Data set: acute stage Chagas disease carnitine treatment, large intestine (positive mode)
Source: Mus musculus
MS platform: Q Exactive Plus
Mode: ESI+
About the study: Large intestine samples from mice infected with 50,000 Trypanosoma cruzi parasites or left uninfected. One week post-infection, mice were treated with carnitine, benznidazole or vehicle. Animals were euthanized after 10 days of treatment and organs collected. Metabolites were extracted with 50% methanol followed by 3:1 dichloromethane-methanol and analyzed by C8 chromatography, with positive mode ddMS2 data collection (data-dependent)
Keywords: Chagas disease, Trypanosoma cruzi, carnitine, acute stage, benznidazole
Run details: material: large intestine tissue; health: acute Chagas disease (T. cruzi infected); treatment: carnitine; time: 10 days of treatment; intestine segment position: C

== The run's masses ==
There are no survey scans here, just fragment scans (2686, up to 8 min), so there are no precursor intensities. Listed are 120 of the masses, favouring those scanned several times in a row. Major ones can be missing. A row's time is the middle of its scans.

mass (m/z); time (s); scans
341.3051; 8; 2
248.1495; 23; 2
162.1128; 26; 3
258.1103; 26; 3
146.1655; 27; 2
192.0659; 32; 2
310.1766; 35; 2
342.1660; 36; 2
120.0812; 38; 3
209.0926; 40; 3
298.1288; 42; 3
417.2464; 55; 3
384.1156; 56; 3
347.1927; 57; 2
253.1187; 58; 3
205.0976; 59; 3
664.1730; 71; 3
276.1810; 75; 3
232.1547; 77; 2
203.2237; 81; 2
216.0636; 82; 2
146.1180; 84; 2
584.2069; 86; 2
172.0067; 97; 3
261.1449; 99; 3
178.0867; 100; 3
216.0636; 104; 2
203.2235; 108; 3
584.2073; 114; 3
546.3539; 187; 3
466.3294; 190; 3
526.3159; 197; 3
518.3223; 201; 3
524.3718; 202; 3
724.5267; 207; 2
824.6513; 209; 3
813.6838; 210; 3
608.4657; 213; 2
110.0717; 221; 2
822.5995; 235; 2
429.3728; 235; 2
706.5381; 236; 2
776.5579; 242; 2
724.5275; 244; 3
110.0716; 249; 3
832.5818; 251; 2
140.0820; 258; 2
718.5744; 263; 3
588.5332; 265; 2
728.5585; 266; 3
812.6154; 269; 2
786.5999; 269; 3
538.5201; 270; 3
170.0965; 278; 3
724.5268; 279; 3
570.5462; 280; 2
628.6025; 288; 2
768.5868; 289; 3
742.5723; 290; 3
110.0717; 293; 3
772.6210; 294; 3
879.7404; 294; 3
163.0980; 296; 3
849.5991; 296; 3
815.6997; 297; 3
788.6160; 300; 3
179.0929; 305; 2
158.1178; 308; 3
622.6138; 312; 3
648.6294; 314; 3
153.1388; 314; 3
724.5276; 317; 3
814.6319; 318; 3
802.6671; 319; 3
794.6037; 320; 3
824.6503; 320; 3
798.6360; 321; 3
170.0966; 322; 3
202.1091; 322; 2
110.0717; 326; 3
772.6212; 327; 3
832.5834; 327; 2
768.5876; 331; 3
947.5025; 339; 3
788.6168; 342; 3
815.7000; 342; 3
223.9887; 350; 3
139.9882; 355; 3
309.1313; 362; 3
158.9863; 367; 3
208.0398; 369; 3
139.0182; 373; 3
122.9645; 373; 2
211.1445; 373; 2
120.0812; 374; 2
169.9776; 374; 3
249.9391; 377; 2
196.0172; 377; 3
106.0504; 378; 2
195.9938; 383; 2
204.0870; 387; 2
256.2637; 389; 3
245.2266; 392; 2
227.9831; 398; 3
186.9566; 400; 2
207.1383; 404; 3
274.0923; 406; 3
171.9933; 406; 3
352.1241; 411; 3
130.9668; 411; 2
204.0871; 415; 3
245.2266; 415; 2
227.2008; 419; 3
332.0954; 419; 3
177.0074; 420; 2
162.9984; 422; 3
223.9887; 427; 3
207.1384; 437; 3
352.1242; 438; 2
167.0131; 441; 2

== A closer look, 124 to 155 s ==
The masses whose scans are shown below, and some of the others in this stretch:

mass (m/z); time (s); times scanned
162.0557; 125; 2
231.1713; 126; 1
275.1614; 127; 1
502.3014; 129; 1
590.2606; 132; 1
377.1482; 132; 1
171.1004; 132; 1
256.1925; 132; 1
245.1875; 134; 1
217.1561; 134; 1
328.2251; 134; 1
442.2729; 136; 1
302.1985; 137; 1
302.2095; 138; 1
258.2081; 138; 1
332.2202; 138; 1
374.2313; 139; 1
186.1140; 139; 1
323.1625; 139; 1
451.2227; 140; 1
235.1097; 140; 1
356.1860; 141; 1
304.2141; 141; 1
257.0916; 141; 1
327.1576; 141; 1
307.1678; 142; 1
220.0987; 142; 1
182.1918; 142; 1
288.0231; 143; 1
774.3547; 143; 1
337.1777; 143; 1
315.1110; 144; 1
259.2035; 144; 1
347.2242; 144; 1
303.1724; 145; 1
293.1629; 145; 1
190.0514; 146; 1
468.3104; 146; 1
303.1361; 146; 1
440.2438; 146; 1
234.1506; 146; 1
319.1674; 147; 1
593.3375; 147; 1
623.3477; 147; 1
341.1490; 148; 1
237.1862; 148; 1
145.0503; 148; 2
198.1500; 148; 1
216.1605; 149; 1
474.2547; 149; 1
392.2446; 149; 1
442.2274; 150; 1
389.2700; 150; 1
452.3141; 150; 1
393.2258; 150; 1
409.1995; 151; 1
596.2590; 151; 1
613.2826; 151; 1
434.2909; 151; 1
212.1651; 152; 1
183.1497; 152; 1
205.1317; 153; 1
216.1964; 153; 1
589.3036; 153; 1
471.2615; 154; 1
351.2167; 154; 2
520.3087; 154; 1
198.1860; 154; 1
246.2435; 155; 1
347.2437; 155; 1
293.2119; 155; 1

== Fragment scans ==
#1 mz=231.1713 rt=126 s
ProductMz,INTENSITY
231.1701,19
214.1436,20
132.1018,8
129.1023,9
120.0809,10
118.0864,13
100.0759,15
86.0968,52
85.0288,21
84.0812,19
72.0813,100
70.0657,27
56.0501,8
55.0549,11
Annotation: Best ion formula, uncertain: C11H23N2O3+. Confidence 0.65. Class: Carboxylic acids and derivatives.
Peak formulas, by exact mass: 231.1701 C11H23N2O3+ (precursor); 214.1436 C11H20NO3+ (NH3 lost); 132.1018 C6H14NO2+ (C5H9NO lost); 129.1023 C6H13N2O+; 120.0809 C8H10N+; 118.0864 C5H12NO2+; 100.0759 C5H10NO+; 86.0968 C5H12N+; 85.0288 C4H5O2+; 84.0812 C5H10N+; 72.0813 C4H10N+; 70.0657 C4H8N+; 56.0501 C3H6N+; 55.0549 C4H7+

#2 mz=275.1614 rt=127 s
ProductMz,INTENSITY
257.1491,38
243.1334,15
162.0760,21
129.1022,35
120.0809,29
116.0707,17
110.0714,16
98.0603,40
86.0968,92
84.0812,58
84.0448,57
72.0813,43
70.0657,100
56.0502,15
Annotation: Ion C12H23N2O5+, likely [M+H]+ of C12H22N2O5; structure open. Confidence 0.97. Class: Carboxylic acids and derivatives.
Peak formulas, by exact mass: 257.1491 C12H21N2O4+ (H2O lost); 243.1334 C11H19N2O4+ (CH4O lost); 162.0760 C6H12NO4+; 129.1022 C6H13N2O+; 120.0809 C8H10N+; 116.0707 C5H10NO2+; 98.0603 C5H8NO+; 86.0968 C5H12N+; 84.0812 C5H10N+; 84.0448 C4H6NO+; 72.0813 C4H10N+; 70.0657 C4H8N+; 56.0502 C3H6N+

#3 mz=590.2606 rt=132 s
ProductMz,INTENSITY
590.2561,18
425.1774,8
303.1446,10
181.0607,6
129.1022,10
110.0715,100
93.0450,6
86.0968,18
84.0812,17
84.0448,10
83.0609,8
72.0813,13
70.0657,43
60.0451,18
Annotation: Ion C26H36N7O9+, likely [M+H]+ of C26H35N7O9; structure open. Confidence 0.93. Class: Polypeptides.
Peak formulas, by exact mass: 590.2561 C26H36N7O9+ (precursor); 425.1774 C17H25N6O7+; 181.0607 C8H9N2O3+; 129.1022 C6H13N2O+; 110.0715 C5H8N3+; 93.0450 C5H5N2+; 86.0968 C5H12N+; 84.0812 C5H10N+; 84.0448 C4H6NO+; 83.0609 C4H7N2+; 72.0813 C4H10N+; 70.0657 C4H8N+; 60.0451 C2H6NO+
Candidates for C26H35N7O9 [M+H]+, with the chance of each: CC(NC(=O)C(NC(=O)C(N)CC(=O)O)C(C)O)C(=O)NC(Cc1cnc[nH]1)C(=O)NC(Cc1ccccc1)C(=O)O (in silico) (0.04); CC(NC(=O)C(CCC(=O)O)NC(=O)C(N)CO)C(=O)NC(Cc1cnc[nH]1)C(=O)NC(Cc1ccccc1)C(=O)O (in silico) (0.03); CC(NC(=O)C(CO)NC(=O)C(N)CCC(=O)O)C(=O)NC(Cc1cnc[nH]1)C(=O)NC(Cc1ccccc1)C(=O)O (in silico) (0.03); none of these (0.90)

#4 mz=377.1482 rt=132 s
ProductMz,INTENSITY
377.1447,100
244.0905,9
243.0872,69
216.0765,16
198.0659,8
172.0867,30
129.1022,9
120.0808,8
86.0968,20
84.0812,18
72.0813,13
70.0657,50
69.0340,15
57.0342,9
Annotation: Formula C17H20N4O6, ion [M+H]+. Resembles Riboflavin (Cc1cc2nc3c(=O)[nH]c(=O)nc-3n(CC(O)C(O)C(O)CO)c2cc1C) but not peak for peak; possibly an isomer.
Peak formulas, by exact mass: 377.1447 C17H21N4O6+ (precursor); 216.0765 C11H10N3O2+; 198.0659 C11H8N3O+; 172.0867 C10H10N3+; 69.0340 C4H5O+; 57.0342 C3H5O+

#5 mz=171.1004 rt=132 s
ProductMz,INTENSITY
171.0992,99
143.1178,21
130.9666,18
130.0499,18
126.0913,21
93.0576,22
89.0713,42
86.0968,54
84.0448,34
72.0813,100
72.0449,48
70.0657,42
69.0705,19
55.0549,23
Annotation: Small ions: 69.0705 C5H9+, 55.0549 C4H7+.

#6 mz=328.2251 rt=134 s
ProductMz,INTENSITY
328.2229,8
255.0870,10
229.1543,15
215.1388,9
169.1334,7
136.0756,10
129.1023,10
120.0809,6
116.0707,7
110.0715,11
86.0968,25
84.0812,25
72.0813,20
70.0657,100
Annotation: Ion C16H30N3O4+, likely [M+H]+ of C16H29N3O4; structure open. Confidence 0.97.
Peak formulas, by exact mass: 328.2229 C16H30N3O4+ (precursor); 229.1543 C11H21N2O3+ (C5H9NO lost); 215.1388 C10H19N2O3+; 169.1334 C9H17N2O+; 136.0756 C8H10NO+; 129.1023 C6H13N2O+; 120.0809 C8H10N+; 116.0707 C5H10NO2+; 110.0715 C5H8N3+; 86.0968 C5H12N+; 84.0812 C5H10N+; 72.0813 C4H10N+; 70.0657 C4H8N+

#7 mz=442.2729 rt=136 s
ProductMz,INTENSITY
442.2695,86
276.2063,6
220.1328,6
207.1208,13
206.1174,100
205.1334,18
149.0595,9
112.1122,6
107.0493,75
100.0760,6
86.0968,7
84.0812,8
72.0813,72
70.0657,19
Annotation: Ion C25H36N3O4+, likely [M+H]+ of C25H35N3O4; structure open. Confidence 0.98. Class: Phenols.
Peak formulas, by exact mass: 442.2695 C25H36N3O4+ (precursor); 276.2063 C16H26N3O+; 220.1328 C13H18NO2+; 206.1174 C12H16NO2+; 205.1334 C12H17N2O+; 149.0595 C9H9O2+; 112.1122 C7H14N+; 107.0493 C7H7O+; 100.0760 C5H10NO+; 86.0968 C5H12N+; 84.0812 C5H10N+; 72.0813 C4H10N+; 70.0657 C4H8N+
Candidates for C25H35N3O4 [M+H]+, with the chance of each: NCCCCN(CCCNC(=O)CCc1ccc(O)cc1)C(=O)CCc1ccc(O)cc1 (in silico) (0.17); O=C(CCc1ccc(O)cc1)NCCCCNCCCNC(=O)CCc1ccc(O)cc1 (in silico) (0.03); none of these (0.80)

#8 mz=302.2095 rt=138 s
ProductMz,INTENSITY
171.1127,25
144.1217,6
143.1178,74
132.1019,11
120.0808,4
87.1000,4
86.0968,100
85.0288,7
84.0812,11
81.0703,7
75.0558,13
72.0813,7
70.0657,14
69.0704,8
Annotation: Ion C14H28N3O4+, likely [M+H]+ of C14H27N3O4; structure open. Confidence 0.97.
Peak formulas, by exact mass: 171.1127 C8H15N2O2+; 143.1178 C7H15N2O+; 132.1019 C6H14NO2+; 120.0808 C8H10N+; 86.0968 C5H12N+; 85.0288 C4H5O2+; 84.0812 C5H10N+; 81.0703 C6H9+; 75.0558 C2H7N2O+; 72.0813 C4H10N+; 70.0657 C4H8N+; 69.0704 C5H9+
Candidates for C14H27N3O4 [M+H]+, with the chance of each: Gly-Ile-Ile, CCC(C)C(NC(=O)C(NC(=O)CN)C(C)CC)C(=O)O (0.17); Gly-Leu-Ile, CCC(C)C(NC(=O)C(CC(C)C)NC(=O)CN)C(=O)O (0.05); Gly-Ile-Leu, CCC(C)C(NC(=O)CN)C(=O)NC(CC(C)C)C(=O)O (0.04); none of these (0.74)

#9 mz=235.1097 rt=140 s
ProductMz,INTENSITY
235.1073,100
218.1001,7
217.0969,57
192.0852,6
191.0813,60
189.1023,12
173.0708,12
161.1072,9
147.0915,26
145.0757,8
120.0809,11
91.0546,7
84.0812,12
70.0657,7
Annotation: [M+H]+ of C12H14N2O3; best candidate, uncertain: 4-(2-hydroxyethyl)-6,7-dimethyl-1H-quinoxaline-2,3-dione, Cc1cc2[nH]c(=O)c(=O)n(CCO)c2cc1C. Confidence 0.55.
Peak formulas, by exact mass: 235.1073 C12H15N2O3+ (precursor); 217.0969 C12H13N2O2+ (H2O lost); 191.0813 C10H11N2O2+ (C2H4O lost); 189.1023 C11H13N2O+ (CH2O2 lost); 173.0708 C10H9N2O+ (C2H6O2 lost); 161.1072 C10H13N2+ (C2H2O3 lost); 147.0915 C9H11N2+ (C3H4O3 lost); 145.0757 C9H9N2+ (C3H6O3 lost); 120.0809 C8H10N+; 91.0546 C7H7+; 84.0812 C5H10N+; 70.0657 C4H8N+
Candidates for C12H14N2O3 [M+H]+, with the chance of each: 4-(2-hydroxyethyl)-6,7-dimethyl-1H-quinoxaline-2,3-dione, Cc1cc2[nH]c(=O)c(=O)n(CCO)c2cc1C (0.55); none of these (0.45)

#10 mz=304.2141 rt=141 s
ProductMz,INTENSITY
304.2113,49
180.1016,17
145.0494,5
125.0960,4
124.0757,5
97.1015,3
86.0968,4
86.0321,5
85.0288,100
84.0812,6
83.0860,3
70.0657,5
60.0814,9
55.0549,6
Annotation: Ion formula C15H30NO5+; adduct and structure open. Confidence 1.00. Class: Fatty Acyls.
Peak formulas, by exact mass: 304.2113 C15H30NO5+ (precursor); 145.0494 C6H9O4+; 124.0757 C7H10NO+; 85.0288 C4H5O2+; 84.0812 C5H10N+; 70.0657 C4H8N+; 60.0814 C3H10N+; 55.0549 C4H7+

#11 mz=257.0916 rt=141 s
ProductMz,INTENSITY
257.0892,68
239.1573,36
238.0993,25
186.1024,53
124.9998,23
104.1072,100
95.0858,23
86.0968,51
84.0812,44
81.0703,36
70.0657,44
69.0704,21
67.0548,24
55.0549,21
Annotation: Elutes with scan 9, and together they fit one molecule, C12H14N2O3, as [M+H]+ there and [M+Na]+ here. From this scan alone: Small ions: 104.1072 C5H14NO+, 95.0858 C7H11+, 86.0968 C5H12N+, 84.0812 C5H10N+, 81.0703 C6H9+, 70.0657 C4H8N+, 69.0704 C5H9+, 67.0548 C5H7+, 55.0549 C4H7+.

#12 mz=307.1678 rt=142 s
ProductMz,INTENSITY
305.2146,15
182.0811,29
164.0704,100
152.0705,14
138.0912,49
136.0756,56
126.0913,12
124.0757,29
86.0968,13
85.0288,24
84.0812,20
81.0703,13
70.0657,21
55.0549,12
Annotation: Tentative formulas, best first: C13H27N2O4S+ 0.68. Top candidate: [M+H]+ of C13H26N2O4S. Assuming C13H27N2O4S+: fragment formulas: 164.0704 C9H10NO2+, 152.0705 C8H10NO2+, 138.0912 C8H12NO+, 136.0756 C8H10NO+, 126.0913 C7H12NO+, 124.0757 C7H10NO+, 86.0968 C5H12N+, 85.0288 C4H5O2+, 84.0812 C5H10N+, 81.0703 C6H9+, 70.0657 C4H8N+, 55.0549 C4H7+.

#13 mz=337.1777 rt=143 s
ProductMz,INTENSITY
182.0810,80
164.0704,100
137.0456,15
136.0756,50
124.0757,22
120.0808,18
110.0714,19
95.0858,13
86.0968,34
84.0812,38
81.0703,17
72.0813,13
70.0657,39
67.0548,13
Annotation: Ion C17H25N2O5+, likely [M+H]+ of C17H24N2O5; structure open. Confidence 0.85.
Peak formulas, by exact mass: 182.0810 C9H12NO3+; 164.0704 C9H10NO2+; 137.0456 C4H9O5+; 136.0756 C8H10NO+; 124.0757 C7H10NO+; 120.0808 C8H10N+; 95.0858 C7H11+; 86.0968 C5H12N+; 84.0812 C5H10N+; 81.0703 C6H9+; 72.0813 C4H10N+; 70.0657 C4H8N+; 67.0548 C5H7+

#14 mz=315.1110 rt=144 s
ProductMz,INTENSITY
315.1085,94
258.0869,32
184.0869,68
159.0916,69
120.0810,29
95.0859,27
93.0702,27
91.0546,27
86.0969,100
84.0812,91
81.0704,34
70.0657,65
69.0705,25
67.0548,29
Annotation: Small ions: 159.0916 C10H11N2+, 120.0810 C8H10N+, 95.0859 C7H11+, 93.0702 C7H9+, 91.0546 C7H7+, 86.0969 C5H12N+, 84.0812 C5H10N+, 81.0704 C6H9+, 70.0657 C4H8N+, 69.0705 C5H9+, 67.0548 C5H7+.

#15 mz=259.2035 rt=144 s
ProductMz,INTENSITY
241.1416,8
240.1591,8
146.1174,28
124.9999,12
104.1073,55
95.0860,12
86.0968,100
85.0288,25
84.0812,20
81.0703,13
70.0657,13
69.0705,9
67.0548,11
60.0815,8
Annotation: Ion C13H27N2O3+, likely [M+H]+ of C13H26N2O3; structure open. Confidence 0.74.
Peak formulas, by exact mass: 146.1174 C7H16NO2+; 104.1073 C5H14NO+; 95.0860 C7H11+; 86.0968 C5H12N+; 85.0288 C4H5O2+; 84.0812 C5H10N+; 81.0703 C6H9+; 70.0657 C4H8N+; 69.0705 C5H9+; 67.0548 C5H7+; 60.0815 C3H10N+

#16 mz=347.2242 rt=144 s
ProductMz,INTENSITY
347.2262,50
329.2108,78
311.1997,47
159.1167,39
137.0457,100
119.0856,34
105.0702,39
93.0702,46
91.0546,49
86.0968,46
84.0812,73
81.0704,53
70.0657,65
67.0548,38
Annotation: Small ions: 159.1167 C12H15+, 119.0856 C9H11+, 105.0702 C8H9+, 93.0702 C7H9+, 91.0546 C7H7+, 86.0968 C5H12N+, 84.0812 C5H10N+, 81.0704 C6H9+, 70.0657 C4H8N+, 67.0548 C5H7+.

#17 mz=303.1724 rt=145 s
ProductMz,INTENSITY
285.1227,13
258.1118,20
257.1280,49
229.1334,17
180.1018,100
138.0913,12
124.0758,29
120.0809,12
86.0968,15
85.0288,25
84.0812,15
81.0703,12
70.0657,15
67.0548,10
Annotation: Best ion formula, uncertain: C17H23N2O3+. Possibly formed in the source. Confidence 0.61.
Peak formulas, by exact mass: 258.1118 C15H16NO3+ (C2H7N lost); 257.1280 C15H17N2O2+ (C2H6O lost); 229.1334 C14H17N2O+ (C3H6O2 lost); 180.1018 C10H14NO2+; 138.0913 C8H12NO+; 124.0758 C7H10NO+; 120.0809 C8H10N+; 86.0968 C5H12N+; 85.0288 C4H5O2+; 84.0812 C5H10N+; 81.0703 C6H9+; 70.0657 C4H8N+; 67.0548 C5H7+

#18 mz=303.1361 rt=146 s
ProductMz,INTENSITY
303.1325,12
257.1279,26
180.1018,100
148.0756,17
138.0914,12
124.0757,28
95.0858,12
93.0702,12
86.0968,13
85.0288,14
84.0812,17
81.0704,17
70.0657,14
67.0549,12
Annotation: Best ion formula, uncertain: C13H23N2O4S+. Confidence 0.72.
Peak formulas, by exact mass: 180.1018 C10H14NO2+; 148.0756 C9H10NO+; 138.0914 C8H12NO+; 124.0757 C7H10NO+; 95.0858 C7H11+; 93.0702 C7H9+; 86.0968 C5H12N+; 85.0288 C4H5O2+; 84.0812 C5H10N+; 81.0704 C6H9+; 70.0657 C4H8N+; 67.0549 C5H7+

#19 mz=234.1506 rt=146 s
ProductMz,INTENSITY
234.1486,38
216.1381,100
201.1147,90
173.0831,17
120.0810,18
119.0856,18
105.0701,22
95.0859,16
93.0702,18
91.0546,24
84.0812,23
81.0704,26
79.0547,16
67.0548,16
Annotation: Ion formula C14H20NO2+; adduct and structure open. Confidence 0.92.
Peak formulas, by exact mass: 234.1486 C14H20NO2+ (precursor); 216.1381 C14H18NO+ (H2O lost); 201.1147 C13H15NO+•; 173.0831 C11H11NO+•; 120.0810 C8H10N+; 119.0856 C9H11+; 105.0701 C8H9+; 95.0859 C7H11+; 93.0702 C7H9+; 91.0546 C7H7+; 84.0812 C5H10N+; 81.0704 C6H9+; 79.0547 C6H7+; 67.0548 C5H7+

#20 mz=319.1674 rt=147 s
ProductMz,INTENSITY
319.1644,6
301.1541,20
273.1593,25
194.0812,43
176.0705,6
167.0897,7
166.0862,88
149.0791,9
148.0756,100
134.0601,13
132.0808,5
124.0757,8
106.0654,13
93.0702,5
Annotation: Ion C17H23N2O4+, likely [M+H]+ of C17H22N2O4; structure open. Confidence 0.91.
Peak formulas, by exact mass: 319.1644 C17H23N2O4+ (precursor); 301.1541 C17H21N2O3+ (H2O lost); 273.1593 C16H21N2O2+ (CH2O2 lost); 194.0812 C10H12NO3+; 176.0705 C10H10NO2+; 166.0862 C9H12NO2+; 148.0756 C9H10NO+; 134.0601 C8H8NO+; 132.0808 C9H10N+; 124.0757 C7H10NO+; 106.0654 C7H8N+; 93.0702 C7H9+

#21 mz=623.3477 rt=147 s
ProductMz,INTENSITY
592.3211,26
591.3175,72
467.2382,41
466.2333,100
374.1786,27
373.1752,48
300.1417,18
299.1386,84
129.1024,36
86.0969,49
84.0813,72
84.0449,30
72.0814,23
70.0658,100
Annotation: Ion C34H47N4O7+, likely [M+H]+ of C34H46N4O7; structure open. Confidence 0.80.
Peak formulas, by exact mass: 591.3175 C33H43N4O6+ (CH4O lost); 466.2333 C26H32N3O5+; 374.1786 C15H26N4O7+•; 373.1752 C20H25N2O5+; 299.1386 C17H19N2O3+; 129.1024 C6H13N2O+; 86.0969 C5H12N+; 84.0813 C5H10N+; 84.0449 C4H6NO+; 72.0814 C4H10N+; 70.0658 C4H8N+

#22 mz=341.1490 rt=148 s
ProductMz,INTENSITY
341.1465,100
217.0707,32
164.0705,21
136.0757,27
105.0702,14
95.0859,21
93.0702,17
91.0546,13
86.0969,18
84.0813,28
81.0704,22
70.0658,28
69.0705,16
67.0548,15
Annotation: Elutes with scan 20, and the two masses fit one molecule, C17H22N2O4, as [M+H]+ there and [M+Na]+ here. The ion is then C17H22N2NaO4+.
Peak formulas, by exact mass: 341.1465 C17H22N2NaO4+ (precursor); 217.0707 C10H12NNaO3+•; 164.0705 C9H10NO2+; 136.0757 C8H10NO+; 105.0702 C8H9+; 95.0859 C7H11+; 93.0702 C7H9+; 91.0546 C7H7+; 86.0969 C5H12N+; 84.0813 C5H10N+; 81.0704 C6H9+; 70.0658 C4H8N+; 69.0705 C5H9+; 67.0548 C5H7+

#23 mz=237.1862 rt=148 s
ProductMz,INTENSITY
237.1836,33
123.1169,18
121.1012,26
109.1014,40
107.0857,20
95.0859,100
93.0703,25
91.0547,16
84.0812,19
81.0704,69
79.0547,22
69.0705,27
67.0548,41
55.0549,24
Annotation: Small ions: 123.1169 C9H15+, 121.1012 C9H13+, 109.1014 C8H13+, 107.0857 C8H11+, 95.0859 C7H11+, 93.0703 C7H9+, 91.0547 C7H7+, 81.0704 C6H9+, 79.0547 C6H7+, 69.0705 C5H9+, 67.0548 C5H7+, 55.0549 C4H7+.

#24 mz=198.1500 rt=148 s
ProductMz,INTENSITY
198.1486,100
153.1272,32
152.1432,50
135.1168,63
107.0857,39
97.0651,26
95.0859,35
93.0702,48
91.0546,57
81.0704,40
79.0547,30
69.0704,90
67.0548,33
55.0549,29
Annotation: Ion formula C11H20NO2+; adduct and structure open. Confidence 1.00.
Peak formulas, by exact mass: 198.1486 C11H20NO2+ (precursor); 153.1272 C10H17O+ (CH3NO lost); 152.1432 C10H18N+ (CH2O2 lost); 135.1168 C10H15+ (CH5NO2 lost); 107.0857 C8H11+ (C3H9NO2 lost); 97.0651 C6H9O+; 95.0859 C7H11+; 93.0702 C7H9+; 91.0546 C7H7+; 81.0704 C6H9+; 79.0547 C6H7+; 69.0704 C5H9+; 67.0548 C5H7+; 55.0549 C4H7+
Candidates, with the chance of each: azacyclododecane-2,12-dione, O=C1CCCCCCCCCC(=O)N1 as [M+H]+ (0.09); 11-amino-11-oxoundecanoic acid, NC(=O)CCCCCCCCCC(=O)O as [M+H-H2O]+ (in silico) (0.03); none of these (0.88)

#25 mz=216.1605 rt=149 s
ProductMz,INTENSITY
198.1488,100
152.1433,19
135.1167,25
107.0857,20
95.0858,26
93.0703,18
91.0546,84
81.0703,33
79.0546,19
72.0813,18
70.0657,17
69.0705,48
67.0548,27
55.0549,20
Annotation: Ion formula C11H22NO3+; adduct and structure open. Confidence 0.92.
Peak formulas, by exact mass: 198.1488 C11H20NO2+ (H2O lost); 152.1433 C10H18N+ (CH2O2 + H2O lost); 135.1167 C10H15+; 107.0857 C8H11+; 95.0858 C7H11+; 93.0703 C7H9+; 91.0546 C7H7+; 81.0703 C6H9+; 79.0546 C6H7+; 72.0813 C4H10N+; 70.0657 C4H8N+; 69.0705 C5H9+; 67.0548 C5H7+; 55.0549 C4H7+

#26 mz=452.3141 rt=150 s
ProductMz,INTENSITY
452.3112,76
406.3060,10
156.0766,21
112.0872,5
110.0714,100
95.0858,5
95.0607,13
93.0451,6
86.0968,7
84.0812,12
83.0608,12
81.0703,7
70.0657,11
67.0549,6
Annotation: Ion C24H42N3O5+, likely [M+H]+ of C24H41N3O5; structure open. This scan alone may not settle the call. Confidence 0.77.
Peak formulas, by exact mass: 452.3112 C24H42N3O5+ (precursor); 406.3060 C23H40N3O3+ (CH2O2 lost); 156.0766 C6H10N3O2+; 112.0872 C5H10N3+; 110.0714 C5H8N3+; 95.0858 C7H11+; 95.0607 C5H7N2+; 93.0451 C5H5N2+; 86.0968 C5H12N+; 84.0812 C5H10N+; 83.0608 C4H7N2+; 81.0703 C6H9+; 70.0657 C4H8N+; 67.0549 C5H7+
Candidates for C24H41N3O5 [M+H]+, with the chance of each: O=C(O)CCCCCCCCCCCCCCCCC(=O)NC(Cc1cnc[nH]1)C(=O)O (in silico) (0.07); O=C(CCCCCCCC1OC1CCCCCCCCO)NC(Cc1cnc[nH]1)C(=O)O (in silico) (0.04); none of these (0.89)

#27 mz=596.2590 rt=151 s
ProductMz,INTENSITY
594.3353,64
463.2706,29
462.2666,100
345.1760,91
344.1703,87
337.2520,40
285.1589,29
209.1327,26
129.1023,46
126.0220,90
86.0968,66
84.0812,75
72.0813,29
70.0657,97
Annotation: Tentatively 3-Sulfocholyltaurine, CC(CCC(=O)NCCS(=O)(=O)O)C1CCC2C3C(O)CC4CC(OS(=O)(=O)O)CCC4(C)C3CC(O)C12C or a related isomer (C26H45NO10S2, [M+H]+). Confidence 0.51.
Peak formulas, by exact mass: 345.1760 C13H29O10+; 337.2520 C24H33O+; 209.1327 C16H17+; 126.0220 C2H8NO3S+; 86.0968 C5H12N+; 84.0812 C5H10N+; 72.0813 C4H10N+; 70.0657 C4H8N+

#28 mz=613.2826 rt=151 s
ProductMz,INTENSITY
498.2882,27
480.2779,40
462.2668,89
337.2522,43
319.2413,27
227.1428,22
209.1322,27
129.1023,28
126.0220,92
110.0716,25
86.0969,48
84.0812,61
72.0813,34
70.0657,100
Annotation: Tentatively 3-Sulfocholyltaurine, CC(CCC(=O)NCCS(=O)(=O)O)C1CCC2C3C(O)CC4CC(OS(=O)(=O)O)CCC4(C)C3CC(O)C12C or a related isomer (C26H45NO10S2, [M+NH4]+). Confidence 0.52.
Peak formulas, by exact mass: 227.1428 C16H19O+; 129.1023 C6H13N2O+; 126.0220 C2H8NO3S+; 86.0969 C5H12N+; 84.0812 C5H10N+; 72.0813 C4H10N+; 70.0657 C4H8N+
Candidates for C26H45NO10S2 [M+NH4]+, with the chance of each: 3-Sulfocholyltaurine, CC(CCC(=O)NCCS(=O)(=O)O)C1CCC2C3C(O)CC4CC(OS(=O)(=O)O)CCC4(C)C3CC(O)C12C (0.16); CC(CCC(=O)NCCS(=O)(=O)O)C1CCC2C3C(OS(=O)(=O)O)CC4CC(O)CCC4(C)C3CC(O)C12C (0.08); CC(CCC(=O)NCCS(=O)(=O)O)C1CCC2C3C(OS(=O)(=O)O)C(O)C4CC(O)CCC4(C)C3CCC12C (0.05); none of these (0.71)

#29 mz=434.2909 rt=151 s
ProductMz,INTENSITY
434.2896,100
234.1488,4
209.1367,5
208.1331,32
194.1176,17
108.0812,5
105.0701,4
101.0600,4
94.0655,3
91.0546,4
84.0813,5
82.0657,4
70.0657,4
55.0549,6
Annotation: Best ion formula, uncertain: C25H40NO5+. Confidence 0.69.
Peak formulas, by exact mass: 434.2896 C25H40NO5+ (precursor); 234.1488 C14H20NO2+; 208.1331 C12H18NO2+; 194.1176 C11H16NO2+; 108.0812 C7H10N+; 105.0701 C8H9+; 101.0600 C5H9O2+; 94.0655 C6H8N+; 91.0546 C7H7+; 84.0813 C5H10N+; 82.0657 C5H8N+; 70.0657 C4H8N+; 55.0549 C4H7+

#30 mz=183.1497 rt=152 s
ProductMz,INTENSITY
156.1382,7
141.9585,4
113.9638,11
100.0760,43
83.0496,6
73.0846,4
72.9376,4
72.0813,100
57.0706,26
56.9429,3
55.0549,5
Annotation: Ion formula C10H19N2O+; adduct and structure open. Confidence 1.00.
Peak formulas, by exact mass: 156.1382 C9H18NO+ (HCN lost); 100.0760 C5H10NO+ (C5H9N lost); 83.0496 C5H7O+; 72.0813 C4H10N+; 57.0706 C4H9+; 55.0549 C4H7+

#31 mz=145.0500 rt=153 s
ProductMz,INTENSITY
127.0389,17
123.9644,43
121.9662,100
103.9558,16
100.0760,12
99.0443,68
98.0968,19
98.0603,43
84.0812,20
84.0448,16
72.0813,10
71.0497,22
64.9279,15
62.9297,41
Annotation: Losses from the precursor: H2O to 127.0389, CH2O2 to 99.0443, C2H2O3 to 71.0497. Small ions: 99.0443 C5H7O2+, 84.0448 C4H6NO+, 71.0497 C4H7O+.

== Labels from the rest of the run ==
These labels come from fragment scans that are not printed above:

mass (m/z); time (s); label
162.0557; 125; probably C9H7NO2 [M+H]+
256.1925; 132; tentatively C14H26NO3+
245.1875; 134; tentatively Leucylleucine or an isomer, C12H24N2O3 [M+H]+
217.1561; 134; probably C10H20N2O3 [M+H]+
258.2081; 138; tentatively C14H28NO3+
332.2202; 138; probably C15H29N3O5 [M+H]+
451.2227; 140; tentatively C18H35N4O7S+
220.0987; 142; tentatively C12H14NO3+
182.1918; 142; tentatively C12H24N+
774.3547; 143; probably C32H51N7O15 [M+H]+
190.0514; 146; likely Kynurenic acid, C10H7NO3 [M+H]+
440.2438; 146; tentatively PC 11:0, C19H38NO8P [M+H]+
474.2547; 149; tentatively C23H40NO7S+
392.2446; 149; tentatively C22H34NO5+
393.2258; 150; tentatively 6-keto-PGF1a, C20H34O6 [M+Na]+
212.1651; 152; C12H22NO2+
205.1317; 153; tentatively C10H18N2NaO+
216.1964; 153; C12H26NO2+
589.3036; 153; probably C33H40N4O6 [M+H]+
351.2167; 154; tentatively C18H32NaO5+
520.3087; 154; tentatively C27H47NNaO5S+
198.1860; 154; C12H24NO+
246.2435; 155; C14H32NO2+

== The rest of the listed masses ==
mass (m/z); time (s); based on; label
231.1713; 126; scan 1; tentatively C11H23N2O3+
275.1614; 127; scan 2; probably C12H22N2O5 [M+H]+
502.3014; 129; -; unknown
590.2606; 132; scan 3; probably C26H35N7O9 [M+H]+
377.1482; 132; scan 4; tentatively Riboflavin or an isomer, C17H20N4O6 [M+H]+
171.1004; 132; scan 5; unknown
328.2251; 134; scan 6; probably C16H29N3O4 [M+H]+
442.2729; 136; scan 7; probably C25H35N3O4 [M+H]+
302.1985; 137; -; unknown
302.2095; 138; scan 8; probably C14H27N3O4 [M+H]+
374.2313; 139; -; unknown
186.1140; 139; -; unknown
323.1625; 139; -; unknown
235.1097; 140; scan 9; tentatively 4-(2-hydroxyethyl)-6,7-dimethyl-1H-quinoxaline-2,3-dione, C12H14N2O3 [M+H]+
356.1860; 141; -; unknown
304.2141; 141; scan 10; C15H30NO5+
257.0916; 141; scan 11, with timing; probably [M+Na]+ of the molecule that gives 235.1097 (C12H14N2O3)
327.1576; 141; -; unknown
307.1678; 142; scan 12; unknown
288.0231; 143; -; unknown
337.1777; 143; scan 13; probably C17H24N2O5 [M+H]+
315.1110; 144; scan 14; unknown
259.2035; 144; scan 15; probably C13H26N2O3 [M+H]+
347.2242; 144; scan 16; unknown
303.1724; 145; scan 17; tentatively C17H23N2O3+
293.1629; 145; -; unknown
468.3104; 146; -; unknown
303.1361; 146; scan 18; tentatively C13H23N2O4S+
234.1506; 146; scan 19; C14H20NO2+
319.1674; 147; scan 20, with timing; probably [M+H]+ of the molecule that gives 341.1490 (C17H22N2O4)
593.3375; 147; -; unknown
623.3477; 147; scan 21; probably C34H46N4O7 [M+H]+
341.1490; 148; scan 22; probably C17H22N2O4 [M+Na]+
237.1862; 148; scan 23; unknown
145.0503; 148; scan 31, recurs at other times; unknown (perhaps background, or a peak's tail)
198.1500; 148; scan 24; C11H20NO2+
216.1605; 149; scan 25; C11H22NO3+
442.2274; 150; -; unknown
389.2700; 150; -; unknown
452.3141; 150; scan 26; probably C24H41N3O5 [M+H]+
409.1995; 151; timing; probably [M+K]+ of the molecule that gives 393.2258 (tentatively 6-keto-PGF1a)
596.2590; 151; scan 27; tentatively 3-Sulfocholyltaurine or an isomer, C26H45NO10S2 [M+H]+
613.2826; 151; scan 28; tentatively 3-Sulfocholyltaurine or an isomer, C26H45NO10S2 [M+NH4]+
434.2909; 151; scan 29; tentatively C25H40NO5+
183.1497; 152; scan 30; C10H19N2O+
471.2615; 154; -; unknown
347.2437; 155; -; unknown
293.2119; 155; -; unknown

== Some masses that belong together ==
- At 140 s, 2 masses probably come from one molecule, tentatively 4-(2-hydroxyethyl)-6,7-dimethyl-1H-quinoxaline-2,3-dione (C12H14N2O3): 235.1097 [M+H]+ and 257.0916 [M+Na]+.
- At 148 s, 2 masses probably come from one molecule, C17H22N2O4: 341.1490 [M+Na]+ and 319.1674 [M+H]+.
- At 150 s, 2 masses probably come from one molecule, tentatively 6-keto-PGF1a (C20H34O6): 393.2258 [M+Na]+ and 409.1995 [M+K]+.